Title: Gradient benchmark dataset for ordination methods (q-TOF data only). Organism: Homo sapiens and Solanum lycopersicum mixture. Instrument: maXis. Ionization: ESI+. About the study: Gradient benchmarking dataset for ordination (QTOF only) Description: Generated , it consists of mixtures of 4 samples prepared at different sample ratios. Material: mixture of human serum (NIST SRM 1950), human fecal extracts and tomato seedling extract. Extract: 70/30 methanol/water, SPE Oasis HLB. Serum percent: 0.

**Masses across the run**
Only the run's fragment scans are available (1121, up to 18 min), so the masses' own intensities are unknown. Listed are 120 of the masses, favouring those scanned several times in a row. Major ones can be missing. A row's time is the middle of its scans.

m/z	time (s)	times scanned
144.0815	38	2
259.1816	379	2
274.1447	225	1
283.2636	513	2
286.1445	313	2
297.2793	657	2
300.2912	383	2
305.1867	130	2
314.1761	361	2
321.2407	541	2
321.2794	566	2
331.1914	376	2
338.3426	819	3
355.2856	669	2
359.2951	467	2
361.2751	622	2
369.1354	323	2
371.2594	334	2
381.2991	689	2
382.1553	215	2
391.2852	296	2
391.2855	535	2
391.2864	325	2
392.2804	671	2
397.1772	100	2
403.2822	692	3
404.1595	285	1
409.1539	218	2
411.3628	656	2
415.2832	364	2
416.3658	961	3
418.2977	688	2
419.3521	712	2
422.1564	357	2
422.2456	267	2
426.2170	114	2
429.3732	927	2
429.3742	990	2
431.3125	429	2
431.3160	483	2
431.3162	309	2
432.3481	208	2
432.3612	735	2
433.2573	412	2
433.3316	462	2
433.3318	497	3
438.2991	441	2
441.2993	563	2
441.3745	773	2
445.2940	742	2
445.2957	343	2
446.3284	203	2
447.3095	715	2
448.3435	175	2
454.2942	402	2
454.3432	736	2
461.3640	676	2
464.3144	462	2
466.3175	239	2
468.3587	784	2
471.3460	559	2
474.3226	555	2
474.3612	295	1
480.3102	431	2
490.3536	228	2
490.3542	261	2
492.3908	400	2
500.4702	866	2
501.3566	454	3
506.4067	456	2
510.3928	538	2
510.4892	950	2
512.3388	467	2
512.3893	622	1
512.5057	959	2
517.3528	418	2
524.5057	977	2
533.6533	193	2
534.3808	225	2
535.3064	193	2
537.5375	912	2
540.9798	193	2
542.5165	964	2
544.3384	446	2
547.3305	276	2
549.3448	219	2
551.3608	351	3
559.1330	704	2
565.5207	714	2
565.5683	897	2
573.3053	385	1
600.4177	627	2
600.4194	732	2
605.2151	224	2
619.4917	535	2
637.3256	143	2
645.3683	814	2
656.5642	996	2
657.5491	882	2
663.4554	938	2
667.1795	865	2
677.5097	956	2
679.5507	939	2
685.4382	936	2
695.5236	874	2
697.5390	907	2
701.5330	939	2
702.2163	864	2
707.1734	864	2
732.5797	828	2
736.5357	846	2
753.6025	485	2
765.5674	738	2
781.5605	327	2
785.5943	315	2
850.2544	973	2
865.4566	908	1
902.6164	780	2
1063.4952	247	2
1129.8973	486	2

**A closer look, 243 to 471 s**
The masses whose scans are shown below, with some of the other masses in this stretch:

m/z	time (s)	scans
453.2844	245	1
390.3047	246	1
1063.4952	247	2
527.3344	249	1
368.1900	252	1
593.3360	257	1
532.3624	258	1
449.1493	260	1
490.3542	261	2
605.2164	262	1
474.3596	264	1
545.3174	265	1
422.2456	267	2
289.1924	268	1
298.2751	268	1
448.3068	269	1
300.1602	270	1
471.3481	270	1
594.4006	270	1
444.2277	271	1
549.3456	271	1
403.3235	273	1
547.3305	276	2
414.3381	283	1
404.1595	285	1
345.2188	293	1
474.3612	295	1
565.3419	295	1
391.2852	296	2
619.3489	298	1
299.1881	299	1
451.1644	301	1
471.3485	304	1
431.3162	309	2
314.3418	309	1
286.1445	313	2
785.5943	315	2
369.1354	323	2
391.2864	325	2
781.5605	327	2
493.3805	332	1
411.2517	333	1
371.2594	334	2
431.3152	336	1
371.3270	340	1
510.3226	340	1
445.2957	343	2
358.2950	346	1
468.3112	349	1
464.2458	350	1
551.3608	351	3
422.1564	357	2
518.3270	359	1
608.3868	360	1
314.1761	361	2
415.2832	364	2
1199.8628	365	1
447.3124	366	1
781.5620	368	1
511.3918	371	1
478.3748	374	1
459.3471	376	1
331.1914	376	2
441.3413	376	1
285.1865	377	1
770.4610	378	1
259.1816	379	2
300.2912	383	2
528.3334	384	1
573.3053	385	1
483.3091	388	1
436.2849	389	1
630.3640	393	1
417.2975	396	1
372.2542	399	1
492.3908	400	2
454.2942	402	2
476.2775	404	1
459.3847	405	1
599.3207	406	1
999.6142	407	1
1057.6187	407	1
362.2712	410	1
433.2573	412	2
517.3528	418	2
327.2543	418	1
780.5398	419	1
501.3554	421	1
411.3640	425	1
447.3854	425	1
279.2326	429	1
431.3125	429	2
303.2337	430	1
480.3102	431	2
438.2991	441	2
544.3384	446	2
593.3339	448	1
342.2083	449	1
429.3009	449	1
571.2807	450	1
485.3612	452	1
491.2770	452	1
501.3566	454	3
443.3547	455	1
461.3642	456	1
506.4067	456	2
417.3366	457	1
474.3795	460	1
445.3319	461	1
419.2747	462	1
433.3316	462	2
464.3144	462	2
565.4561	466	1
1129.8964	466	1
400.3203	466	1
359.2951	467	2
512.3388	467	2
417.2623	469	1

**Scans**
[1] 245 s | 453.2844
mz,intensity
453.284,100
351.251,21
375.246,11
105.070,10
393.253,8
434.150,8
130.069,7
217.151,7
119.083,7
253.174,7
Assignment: Small ions: 105.070 C8H9+. No formula scored well. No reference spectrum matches.

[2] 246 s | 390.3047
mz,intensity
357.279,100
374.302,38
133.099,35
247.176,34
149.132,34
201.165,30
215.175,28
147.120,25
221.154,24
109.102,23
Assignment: Small ions: 149.132 C11H17+, 109.102 C8H13+. No formula scored well. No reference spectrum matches.

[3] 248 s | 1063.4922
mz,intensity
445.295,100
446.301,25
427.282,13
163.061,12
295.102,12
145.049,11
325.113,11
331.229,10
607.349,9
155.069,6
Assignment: Likely formula C50H78O24 ([M+H]+, ion C50H79O24+). (p = 0.95). Class: Steroids and steroid derivatives.
Annotated peaks:
  607.349 C33H51O10+
  445.295 C27H41O5+
  325.113 C12H21O10+
  295.102 C11H19O9+
  145.049 C6H9O4+

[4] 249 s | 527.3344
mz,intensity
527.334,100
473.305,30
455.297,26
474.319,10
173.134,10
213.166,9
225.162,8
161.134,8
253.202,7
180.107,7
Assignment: Ion formula probably C30H48NaO6+.

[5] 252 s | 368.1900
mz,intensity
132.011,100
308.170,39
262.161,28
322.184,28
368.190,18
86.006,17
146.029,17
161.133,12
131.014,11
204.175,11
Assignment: Likely formula C19H29NO4S ([M+H]+, ion C19H30NO4S+). (p = 0.87).
Annotated peaks:
  368.190 precursor
  322.184 C18H28NO2S+
  308.170 C17H26NO2S+
  204.175 C14H22N+
  161.133 C12H17+
  132.011 C4H6NO2S+
  86.006 C3H4NS+

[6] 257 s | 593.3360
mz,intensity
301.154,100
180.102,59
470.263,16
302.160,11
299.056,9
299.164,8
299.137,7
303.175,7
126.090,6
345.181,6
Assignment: Likely formula C33H44N4O6 ([M+H]+, ion C33H45N4O6+). (p = 0.73). Class: Tetrapyrroles and derivatives.
Candidates for C33H44N4O6 [M+H]+, with the chance of each:
  Urobilinogen, CCC1=C(C)C(Cc2[nH]c(Cc3[nH]c(CC4NC(=O)C(C)=C4CC)c(C)c3CCC(=O)O)c(CCC(=O)O)c2C)NC1=O: 47%
  none of these: 53%
Annotated peaks:
  470.263 C26H36N3O5+
  345.181 C19H25N2O4+
  303.175 C22H23O+
  301.154 C17H21N2O3+
  299.164 C19H23O3+
  180.102 C10H14NO2+

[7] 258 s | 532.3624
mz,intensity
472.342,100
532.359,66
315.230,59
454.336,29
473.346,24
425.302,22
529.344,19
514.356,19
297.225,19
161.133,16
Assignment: Mass differences fit C2H4O2 to 472.342. Small ions: 161.133 C12H17+. No formula scored well. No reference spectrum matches.

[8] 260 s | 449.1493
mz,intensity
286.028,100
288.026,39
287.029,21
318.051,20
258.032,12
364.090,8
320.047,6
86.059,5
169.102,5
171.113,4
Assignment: Likely formula C22H25ClN2O6 ([M+H]+, ion C22H26ClN2O6+). (p = 0.89).
Candidates for C22H25ClN2O6 [M+H]+, with the chance of each:
  CCOC(=O)c1c(COCCNC(C)=O)nc(C)c(C(=O)OC)c1-c1ccccc1Cl (in silico): 22%
  none of these: 78%
Annotated peaks:
  320.047 C19H11ClNO2+
  286.028 C15H9ClNO3+
  258.032 C14H9ClNO2+
  171.113 C8H15N2O2+
  169.102 C13H13+

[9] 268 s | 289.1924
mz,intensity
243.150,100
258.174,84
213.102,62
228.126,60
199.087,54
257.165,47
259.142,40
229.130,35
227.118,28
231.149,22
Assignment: Ion formula probably C17H25N2O2+. A better scan would help confirm this. (p = 0.71).
Annotated peaks:
  258.174 C16H22N2O+•
  257.165 C16H21N2O+
  243.150 C15H19N2O+
  231.149 C14H19N2O+
  228.126 C14H16N2O+•
  227.118 C14H15N2O+

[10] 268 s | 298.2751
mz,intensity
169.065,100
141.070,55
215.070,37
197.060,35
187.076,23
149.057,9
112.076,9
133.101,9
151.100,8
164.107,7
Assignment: Ion formula probably C18H36NO2+. Much of the strong signal is not assigned to this ion.

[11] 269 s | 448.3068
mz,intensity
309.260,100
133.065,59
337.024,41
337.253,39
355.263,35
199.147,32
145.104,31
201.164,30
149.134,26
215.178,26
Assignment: The ion is C26H42NO5+.

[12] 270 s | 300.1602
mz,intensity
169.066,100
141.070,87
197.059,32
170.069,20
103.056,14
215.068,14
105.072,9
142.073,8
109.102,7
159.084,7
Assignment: Formula candidates: C18H22NO3+, score 0.60. The first would be C18H21NO3 as [M+H]+. Assuming C18H22NO3+: peaks explained: 197.059 C13H9O2+, 169.066 C12H9O+, 141.070 C11H9+. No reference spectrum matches.

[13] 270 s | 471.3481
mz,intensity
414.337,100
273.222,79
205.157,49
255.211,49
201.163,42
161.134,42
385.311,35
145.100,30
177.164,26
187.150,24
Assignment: Ion formula probably C30H47O4+. Another ion of the same compound would help confirm this. (p = 0.78).
Annotated peaks:
  385.311 C26H41O2+
  273.222 C19H29O+
  255.211 C19H27+
  201.163 C15H21+
  177.164 C13H21+
  145.100 C11H13+

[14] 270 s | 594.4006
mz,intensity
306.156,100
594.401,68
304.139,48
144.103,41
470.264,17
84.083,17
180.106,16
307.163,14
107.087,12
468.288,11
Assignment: No formula scored well. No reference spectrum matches.

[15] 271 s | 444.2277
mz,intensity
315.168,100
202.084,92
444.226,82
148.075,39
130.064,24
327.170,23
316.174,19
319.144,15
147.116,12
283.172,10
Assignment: Ion formula probably C25H31N3NaO3+. A better scan would help confirm this. (p = 0.83).
Annotated peaks:
  444.226 precursor
  319.144 C20H19N2O2+
  315.168 C16H24N2NaO3+
  202.084 C10H13NNaO2+

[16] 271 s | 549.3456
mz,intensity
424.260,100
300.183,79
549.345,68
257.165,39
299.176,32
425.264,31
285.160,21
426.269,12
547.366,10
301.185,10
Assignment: Ion formula probably C32H45N4O4+. (p = 0.62). Class: Tetrapyrroles and derivatives.
Annotated peaks:
  549.345 precursor
  424.260 C25H34N3O3+
  300.183 C18H24N2O2+•
  299.176 C18H23N2O2+
  285.160 C17H21N2O2+
  257.165 C16H21N2O+

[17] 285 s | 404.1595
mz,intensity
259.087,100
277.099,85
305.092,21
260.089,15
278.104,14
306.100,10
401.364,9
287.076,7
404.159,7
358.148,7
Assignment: Likely formula C23H21N3O4 ([M+H]+, ion C23H22N3O4+). (p = 0.80).
Annotated peaks:
  404.159 precursor
  305.092 C18H13N2O3+
  277.099 C17H13N2O2+
  259.087 C17H11N2O+

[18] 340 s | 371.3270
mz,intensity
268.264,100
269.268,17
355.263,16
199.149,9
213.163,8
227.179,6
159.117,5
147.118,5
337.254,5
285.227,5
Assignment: The ion is C21H43N2O3+. (p = 0.98).
Annotated peaks:
  268.264 C17H34NO+
  199.149 C15H19+
  159.117 C12H15+

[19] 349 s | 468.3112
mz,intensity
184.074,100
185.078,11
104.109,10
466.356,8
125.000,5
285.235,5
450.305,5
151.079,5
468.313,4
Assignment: Ion formula probably C22H47NO7P+. (p = 0.90). Class: Glycerophospholipids. A better scan would help confirm this.
Annotated peaks:
  468.313 precursor
  184.074 C5H15NO4P+
  125.000 C2H6O4P+

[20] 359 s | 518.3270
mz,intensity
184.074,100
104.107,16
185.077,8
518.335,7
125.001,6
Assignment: Level 3: LPC 18:3 | C26H48NO7P | [M+H]+.
Annotated peaks:
  184.074 C5H15NO4P+
  125.001 C2H6O4P+
  104.107 C5H14NO+

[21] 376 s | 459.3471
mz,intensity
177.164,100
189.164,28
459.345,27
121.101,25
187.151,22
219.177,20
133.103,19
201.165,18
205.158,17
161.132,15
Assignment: Likely formula C29H46O4 ([M+H]+, ion C29H47O4+). (p = 0.95). Class: Prenol lipids.
Annotated peaks:
  205.158 C14H21O+
  189.164 C14H21+
  177.164 C13H21+
  161.132 C12H17+
  121.101 C9H13+

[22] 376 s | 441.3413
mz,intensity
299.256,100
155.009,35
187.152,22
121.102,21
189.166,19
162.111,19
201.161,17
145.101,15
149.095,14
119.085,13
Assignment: Small ions: 145.101 C11H13+, 119.085 C9H11+. No formula scored well. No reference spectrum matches.

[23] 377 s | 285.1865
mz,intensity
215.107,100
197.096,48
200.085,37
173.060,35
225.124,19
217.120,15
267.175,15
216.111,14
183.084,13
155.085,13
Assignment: The ion is C19H25O2+. (p = 1.00).
Annotated peaks:
  267.175 C19H23O+
  215.107 C14H15O2+
  197.096 C14H13O+
  173.060 C11H9O2+
  155.085 C12H11+

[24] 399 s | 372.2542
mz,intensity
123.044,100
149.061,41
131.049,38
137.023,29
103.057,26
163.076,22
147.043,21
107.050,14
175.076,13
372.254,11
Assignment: Likely formula C23H33NO3 ([M+H]+, ion C23H34NO3+). (p = 0.92).
Candidates for C23H33NO3 [M+H]+, with the chance of each:
  CC(C)CNC(=O)C=CC=CCCCCCCC=Cc1ccc(O)c(O)c1 (in silico): 17%
  CC(C)CNC(=O)C=CCCCCCCCC=Cc1ccc2c(c1)OCO2: 8%
  none of these: 75%
Annotated peaks:
  372.254 precursor
  175.076 C11H11O2+
  163.076 C10H11O2+
  149.061 C9H9O2+
  137.023 C7H5O3+
  131.049 C9H7O+
  123.044 C7H7O2+
  107.050 C7H7O+

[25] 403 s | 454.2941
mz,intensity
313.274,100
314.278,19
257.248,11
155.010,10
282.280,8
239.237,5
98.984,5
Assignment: LPE 16:0, C21H44NO7P, [M+H]+; lysophosphatidylethanolamine by its class-specific fragments.
Annotated peaks:
  313.274 C19H37O3+
  282.280 C18H36NO+
  257.248 C16H33O2+
  239.237 C16H31O+
  155.010 C3H8O5P+
  98.984 H4O4P+

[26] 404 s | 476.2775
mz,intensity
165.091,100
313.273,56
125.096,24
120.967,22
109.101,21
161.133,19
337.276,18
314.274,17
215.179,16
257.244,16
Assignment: Comes out with scan 25, and together they fit one molecule, C21H44NO7P, as [M+H]+ there and [M+Na]+ here. Tentatively the lipid LPE 16:0 (C21H44NO7P, [M+Na]+). Another ion of the same compound would help confirm this. (p = 0.53).
Annotated peaks:
  313.273 C19H37O3+
  215.179 C16H23+
  165.091 C10H13O2+
  161.133 C12H17+
  125.096 C8H13O+
  109.101 C8H13+

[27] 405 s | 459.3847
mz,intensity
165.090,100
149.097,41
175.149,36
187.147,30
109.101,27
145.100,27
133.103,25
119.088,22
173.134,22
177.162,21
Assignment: The ion is C30H51O3+.

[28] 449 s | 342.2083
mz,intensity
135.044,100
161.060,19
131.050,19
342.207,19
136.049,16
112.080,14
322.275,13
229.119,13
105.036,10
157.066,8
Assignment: The ion is C21H28NO3+. (p = 0.94). Class: Benzodioxoles.
Annotated peaks:
  342.207 precursor
  161.060 C10H9O2+
  135.044 C8H7O2+
  131.050 C9H7O+

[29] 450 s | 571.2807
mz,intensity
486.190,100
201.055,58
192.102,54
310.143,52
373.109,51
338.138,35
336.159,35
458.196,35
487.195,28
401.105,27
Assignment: Tentatively O=C(C1C=CC(c2ccc3c(c2)OCO3)C(C=Cc2ccc3c(c2)OCO3)C1C(=O)N1CCCCC1)N1CCCCC1 or a related isomer (C34H38N2O6, [M+H]+). (p = 0.51). Class: Benzodioxoles.
Candidates for C34H38N2O6 [M+H]+, with the chance of each:
  O=C(C1C=CC(c2ccc3c(c2)OCO3)C(C=Cc2ccc3c(c2)OCO3)C1C(=O)N1CCCCC1)N1CCCCC1: 16%
  O=C(C1C=CC(c2ccc3c(c2)OCO3)C(C(=O)N2CCCCC2)C1C=Cc1ccc2c(c1)OCO2)N1CCCCC1: 13%
  Pipercyclobutanamide A(rel), O=C(C=CC1C(C=Cc2ccc3c(c2)OCO3)C(C(=O)N2CCCCC2)C1c1ccc2c(c1)OCO2)N1CCCCC1: 5%
  O=C(C=CC1C(c2ccc3c(c2)OCO3)C=CC(C(=O)N2CCCCC2)C1c1ccc2c(c1)OCO2)N1CCCCC1: 5%
  O=C(C1C(C=Cc2ccc3c(c2)OCO3)C(C=Cc2ccc3c(c2)OCO3)C1C(=O)N1CCCCC1)N1CCCCC1: 3%
  none of these: 58%
Annotated peaks:
  486.190 C29H28NO6+
  458.196 C28H28NO5+
  373.109 C23H17O5+
  338.138 C20H20NO4+
  336.159 C21H22NO3+
  310.143 C19H20NO3+
  201.055 C12H9O3+
  192.102 C11H14NO2+

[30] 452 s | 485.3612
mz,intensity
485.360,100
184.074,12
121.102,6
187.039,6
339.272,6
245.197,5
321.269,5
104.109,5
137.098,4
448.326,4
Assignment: Small ions: 121.102 C9H13+. No formula scored well. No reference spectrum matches.

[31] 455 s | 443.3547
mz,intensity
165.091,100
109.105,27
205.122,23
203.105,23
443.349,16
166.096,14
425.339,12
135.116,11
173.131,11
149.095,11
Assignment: Ion formula probably C29H47O3+. (p = 0.60). Class: Prenol lipids.
Annotated peaks:
  443.349 precursor
  205.122 C13H17O2+
  165.091 C10H13O2+

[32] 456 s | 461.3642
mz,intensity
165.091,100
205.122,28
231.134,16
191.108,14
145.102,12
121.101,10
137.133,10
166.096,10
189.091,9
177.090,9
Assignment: Likely formula C29H48O4 ([M+H]+, ion C29H49O4+). (p = 0.78). Class: Prenol lipids.
Candidates, with the chance of each:
  13'-carboxy-alpha-tocopherol, Cc1c(C)c2c(c(C)c1O)CCC(C)(CCCC(C)CCCC(C)CCCC(C)C(=O)O)O2 as [M+H]+: 40%
  Cc1c(C)c2c(c(C)c1O)CCC(C)(CCCC(C)CCCC(C)(O)CCC(O)C(C)(C)O)O2 as [M+H-H2O]+: 6%
  none of these: 54%
Annotated peaks:
  205.122 C13H17O2+
  189.091 C12H13O2+
  165.091 C10H13O2+
  145.102 C11H13+
  137.133 C10H17+
  121.101 C9H13+

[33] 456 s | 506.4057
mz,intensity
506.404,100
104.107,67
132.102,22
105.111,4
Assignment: Small ions: 104.107 C5H14NO+. Formula candidates: C27H56NO7+, score 0.83. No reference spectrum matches.

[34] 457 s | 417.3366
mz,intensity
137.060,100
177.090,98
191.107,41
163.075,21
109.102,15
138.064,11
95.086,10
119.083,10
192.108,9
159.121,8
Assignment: Likely formula C27H44O3 ([M+H]+, ion C27H45O3+). (p = 0.76).
Annotated peaks:
  191.107 C12H15O2+
  177.090 C11H13O2+
  163.075 C10H11O2+
  137.060 C8H9O2+
  109.102 C8H13+
  95.086 C7H11+

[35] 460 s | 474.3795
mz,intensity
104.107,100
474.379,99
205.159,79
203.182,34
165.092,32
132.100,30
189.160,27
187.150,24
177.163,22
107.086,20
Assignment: Ion formula probably C26H52NO6+. A better scan would help confirm this. (p = 0.75).
Annotated peaks:
  474.379 precursor
  205.159 C14H21O+
  177.163 C13H21+
  107.086 C8H11+
  104.107 C5H14NO+

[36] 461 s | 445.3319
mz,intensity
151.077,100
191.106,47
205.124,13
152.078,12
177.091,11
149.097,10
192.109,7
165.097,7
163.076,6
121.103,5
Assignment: Ion formula probably C28H45O4+. A better scan would help confirm this.

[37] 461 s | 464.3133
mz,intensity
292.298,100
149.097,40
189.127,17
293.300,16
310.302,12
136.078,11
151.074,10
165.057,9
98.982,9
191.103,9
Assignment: The ion is C23H47NO6P+. A better scan would help confirm this.

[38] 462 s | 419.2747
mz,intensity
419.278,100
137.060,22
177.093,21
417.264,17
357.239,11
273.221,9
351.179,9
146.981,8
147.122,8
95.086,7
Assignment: Small ions: 95.086 C7H11+. No formula scored well. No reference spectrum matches.

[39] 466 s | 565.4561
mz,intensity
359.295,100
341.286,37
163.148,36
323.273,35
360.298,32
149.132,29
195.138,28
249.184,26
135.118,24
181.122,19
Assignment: Small ions: 163.148 C12H19+, 149.132 C11H17+. No formula scored well. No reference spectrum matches.

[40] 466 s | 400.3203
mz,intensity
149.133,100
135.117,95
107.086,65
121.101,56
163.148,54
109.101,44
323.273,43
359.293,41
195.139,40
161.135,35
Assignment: The ion is C26H42NO2+. (p = 0.92). Class: Steroids and steroid derivatives. A better scan would help confirm this.
Annotated peaks:
  359.293 C24H39O2+
  323.273 C24H35+
  195.139 C12H19O2+
  163.148 C12H19+
  149.133 C11H17+
  135.117 C10H15+
  121.101 C9H13+
  109.101 C8H13+
  107.086 C8H11+

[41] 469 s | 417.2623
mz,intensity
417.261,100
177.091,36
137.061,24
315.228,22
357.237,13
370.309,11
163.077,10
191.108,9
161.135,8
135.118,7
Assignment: Likely formula C23H38O5 ([M+Na]+, ion C23H38NaO5+). (p = 0.81).
Candidates for C23H38O5 [M+Na]+, with the chance of each:
  Norcholic acid, CC(CC(=O)O)C1CCC2C3C(O)CC4CC(O)CCC4(C)C3CC(O)C12C: 10%
  Noravicholic acid, CC(CC(=O)O)C1C(O)CC2C3C(O)CC4CC(O)CCC4(C)C3CCC21C: 7%
  Norhyocholic acid, CC(CC(=O)O)C1CCC2C3C(O)C(O)C4CC(O)CCC4(C)C3CCC12C: 4%
  CC(C(O)CO)C1CCC2C3C(O)C(=O)C4CC(O)CCC4(C)C3CCC12C: 3%
  none of these: 76%
Annotated peaks:
  417.261 precursor
  315.228 C19H32NaO2+
  191.108 C12H15O2+
  177.091 C11H13O2+
  135.118 C10H15+

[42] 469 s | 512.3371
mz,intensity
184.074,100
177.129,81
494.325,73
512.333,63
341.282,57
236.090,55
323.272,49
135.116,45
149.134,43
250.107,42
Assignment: Mass differences fit H2O to 494.325. No formula scored well. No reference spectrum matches.

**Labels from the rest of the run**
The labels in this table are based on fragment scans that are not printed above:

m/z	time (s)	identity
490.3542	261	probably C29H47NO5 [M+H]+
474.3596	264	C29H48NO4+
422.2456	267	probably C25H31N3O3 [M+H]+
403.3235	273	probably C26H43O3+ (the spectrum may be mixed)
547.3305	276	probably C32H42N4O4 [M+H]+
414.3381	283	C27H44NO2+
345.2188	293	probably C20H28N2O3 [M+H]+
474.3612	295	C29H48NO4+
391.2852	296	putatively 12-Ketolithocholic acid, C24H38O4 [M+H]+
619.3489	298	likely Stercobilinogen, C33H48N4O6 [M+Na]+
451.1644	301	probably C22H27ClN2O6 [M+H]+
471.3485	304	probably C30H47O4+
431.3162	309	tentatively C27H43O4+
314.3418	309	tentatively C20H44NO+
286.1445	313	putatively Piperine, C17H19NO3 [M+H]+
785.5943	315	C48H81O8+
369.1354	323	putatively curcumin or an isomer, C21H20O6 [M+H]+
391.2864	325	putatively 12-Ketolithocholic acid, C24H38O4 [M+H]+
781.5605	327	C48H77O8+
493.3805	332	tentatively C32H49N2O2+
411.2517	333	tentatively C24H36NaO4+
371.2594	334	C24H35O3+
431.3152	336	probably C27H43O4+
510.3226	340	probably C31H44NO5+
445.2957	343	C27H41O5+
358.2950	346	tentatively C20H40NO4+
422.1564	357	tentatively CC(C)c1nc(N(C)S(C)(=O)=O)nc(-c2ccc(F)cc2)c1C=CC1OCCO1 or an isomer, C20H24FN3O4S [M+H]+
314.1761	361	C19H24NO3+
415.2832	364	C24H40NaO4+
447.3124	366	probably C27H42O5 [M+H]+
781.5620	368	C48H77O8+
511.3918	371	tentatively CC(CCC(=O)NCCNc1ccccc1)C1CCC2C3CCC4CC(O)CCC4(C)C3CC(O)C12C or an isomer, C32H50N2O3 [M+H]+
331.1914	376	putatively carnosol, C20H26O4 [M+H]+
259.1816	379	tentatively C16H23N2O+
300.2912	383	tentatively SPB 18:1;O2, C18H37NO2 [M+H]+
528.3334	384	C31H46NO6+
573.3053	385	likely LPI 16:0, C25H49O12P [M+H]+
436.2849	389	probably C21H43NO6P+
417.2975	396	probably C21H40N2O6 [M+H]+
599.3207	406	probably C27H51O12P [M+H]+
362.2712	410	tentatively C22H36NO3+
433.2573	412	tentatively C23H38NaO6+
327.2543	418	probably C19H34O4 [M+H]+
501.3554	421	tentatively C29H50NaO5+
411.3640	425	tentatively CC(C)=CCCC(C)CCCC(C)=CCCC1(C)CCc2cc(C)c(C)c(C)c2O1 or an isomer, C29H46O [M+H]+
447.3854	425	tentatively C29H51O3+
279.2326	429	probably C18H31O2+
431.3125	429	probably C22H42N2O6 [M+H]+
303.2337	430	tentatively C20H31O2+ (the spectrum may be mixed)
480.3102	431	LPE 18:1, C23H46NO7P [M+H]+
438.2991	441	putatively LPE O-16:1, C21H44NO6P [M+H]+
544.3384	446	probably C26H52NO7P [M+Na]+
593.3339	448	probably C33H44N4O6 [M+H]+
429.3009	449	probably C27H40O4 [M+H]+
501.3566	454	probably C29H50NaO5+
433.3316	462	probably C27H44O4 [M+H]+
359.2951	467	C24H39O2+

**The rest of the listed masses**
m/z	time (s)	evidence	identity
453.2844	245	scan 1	not assigned
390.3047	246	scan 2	not assigned
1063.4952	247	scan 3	probably C50H78O24 [M+H]+
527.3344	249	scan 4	tentatively C30H48NaO6+
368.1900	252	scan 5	probably C19H29NO4S [M+H]+
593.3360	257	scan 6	probably C33H44N4O6 [M+H]+
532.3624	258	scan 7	not assigned
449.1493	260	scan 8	probably C22H25ClN2O6 [M+H]+
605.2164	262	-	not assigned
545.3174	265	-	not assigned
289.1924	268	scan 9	tentatively C17H25N2O2+
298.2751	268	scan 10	tentatively C18H36NO2+ (the spectrum may be mixed)
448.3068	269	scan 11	probably C26H42NO5+
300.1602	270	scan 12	not assigned
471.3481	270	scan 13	tentatively C30H47O4+
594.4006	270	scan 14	not assigned
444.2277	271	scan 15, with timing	probably [M+Na]+ of the molecule that gives 422.2456 (C25H31N3O3)
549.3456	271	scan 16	tentatively C32H45N4O4+
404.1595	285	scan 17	probably C23H21N3O4 [M+H]+
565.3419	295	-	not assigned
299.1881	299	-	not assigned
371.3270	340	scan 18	C21H43N2O3+
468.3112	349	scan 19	tentatively C22H47NO7P+
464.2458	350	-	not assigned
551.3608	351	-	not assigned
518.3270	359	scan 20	LPC 18:3, C26H48NO7P [M+H]+
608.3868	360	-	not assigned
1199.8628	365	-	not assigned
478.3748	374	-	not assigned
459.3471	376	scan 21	probably C29H46O4 [M+H]+
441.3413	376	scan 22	not assigned
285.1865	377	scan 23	C19H25O2+
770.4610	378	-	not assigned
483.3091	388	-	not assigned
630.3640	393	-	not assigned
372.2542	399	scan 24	probably C23H33NO3 [M+H]+
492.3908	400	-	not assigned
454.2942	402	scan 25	LPE 16:0, C21H44NO7P [M+H]+
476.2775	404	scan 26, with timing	probably [M+Na]+ of the molecule that gives 454.2942 (LPE 16:0)
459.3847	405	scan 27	probably C30H51O3+
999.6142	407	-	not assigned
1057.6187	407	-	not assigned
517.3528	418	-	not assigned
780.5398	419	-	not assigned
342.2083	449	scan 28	C21H28NO3+
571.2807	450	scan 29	tentatively O=C(C1C=CC(c2ccc3c(c2)OCO3)C(C=Cc2ccc3c(c2)OCO3)C1C(=O)N1CCCCC1)N1CCCCC1 or an isomer, C34H38N2O6 [M+H]+
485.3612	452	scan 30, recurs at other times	not assigned (perhaps background, or a peak's tail)
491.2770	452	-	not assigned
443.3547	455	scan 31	tentatively C29H47O3+
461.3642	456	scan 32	probably C29H48O4 [M+H]+
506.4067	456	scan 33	not assigned
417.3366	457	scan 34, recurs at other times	probably C27H44O3 [M+H]+ (perhaps background, or a peak's tail)
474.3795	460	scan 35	tentatively C26H52NO6+
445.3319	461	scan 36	tentatively C28H45O4+
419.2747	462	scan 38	not assigned
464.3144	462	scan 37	probably C23H47NO6P+
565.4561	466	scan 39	not assigned
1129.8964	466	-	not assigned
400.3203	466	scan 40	probably C26H42NO2+
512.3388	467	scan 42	not assigned
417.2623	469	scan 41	probably C23H38O5 [M+Na]+

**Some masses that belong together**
- At 267 s, 2 masses probably come from one molecule, C25H31N3O3: 422.2456 [M+H]+ and 444.2277 [M+Na]+.
- At 402 s, 2 masses probably come from one molecule, LPE 16:0 (C21H44NO7P): 454.2942 [M+H]+ and 476.2775 [M+Na]+.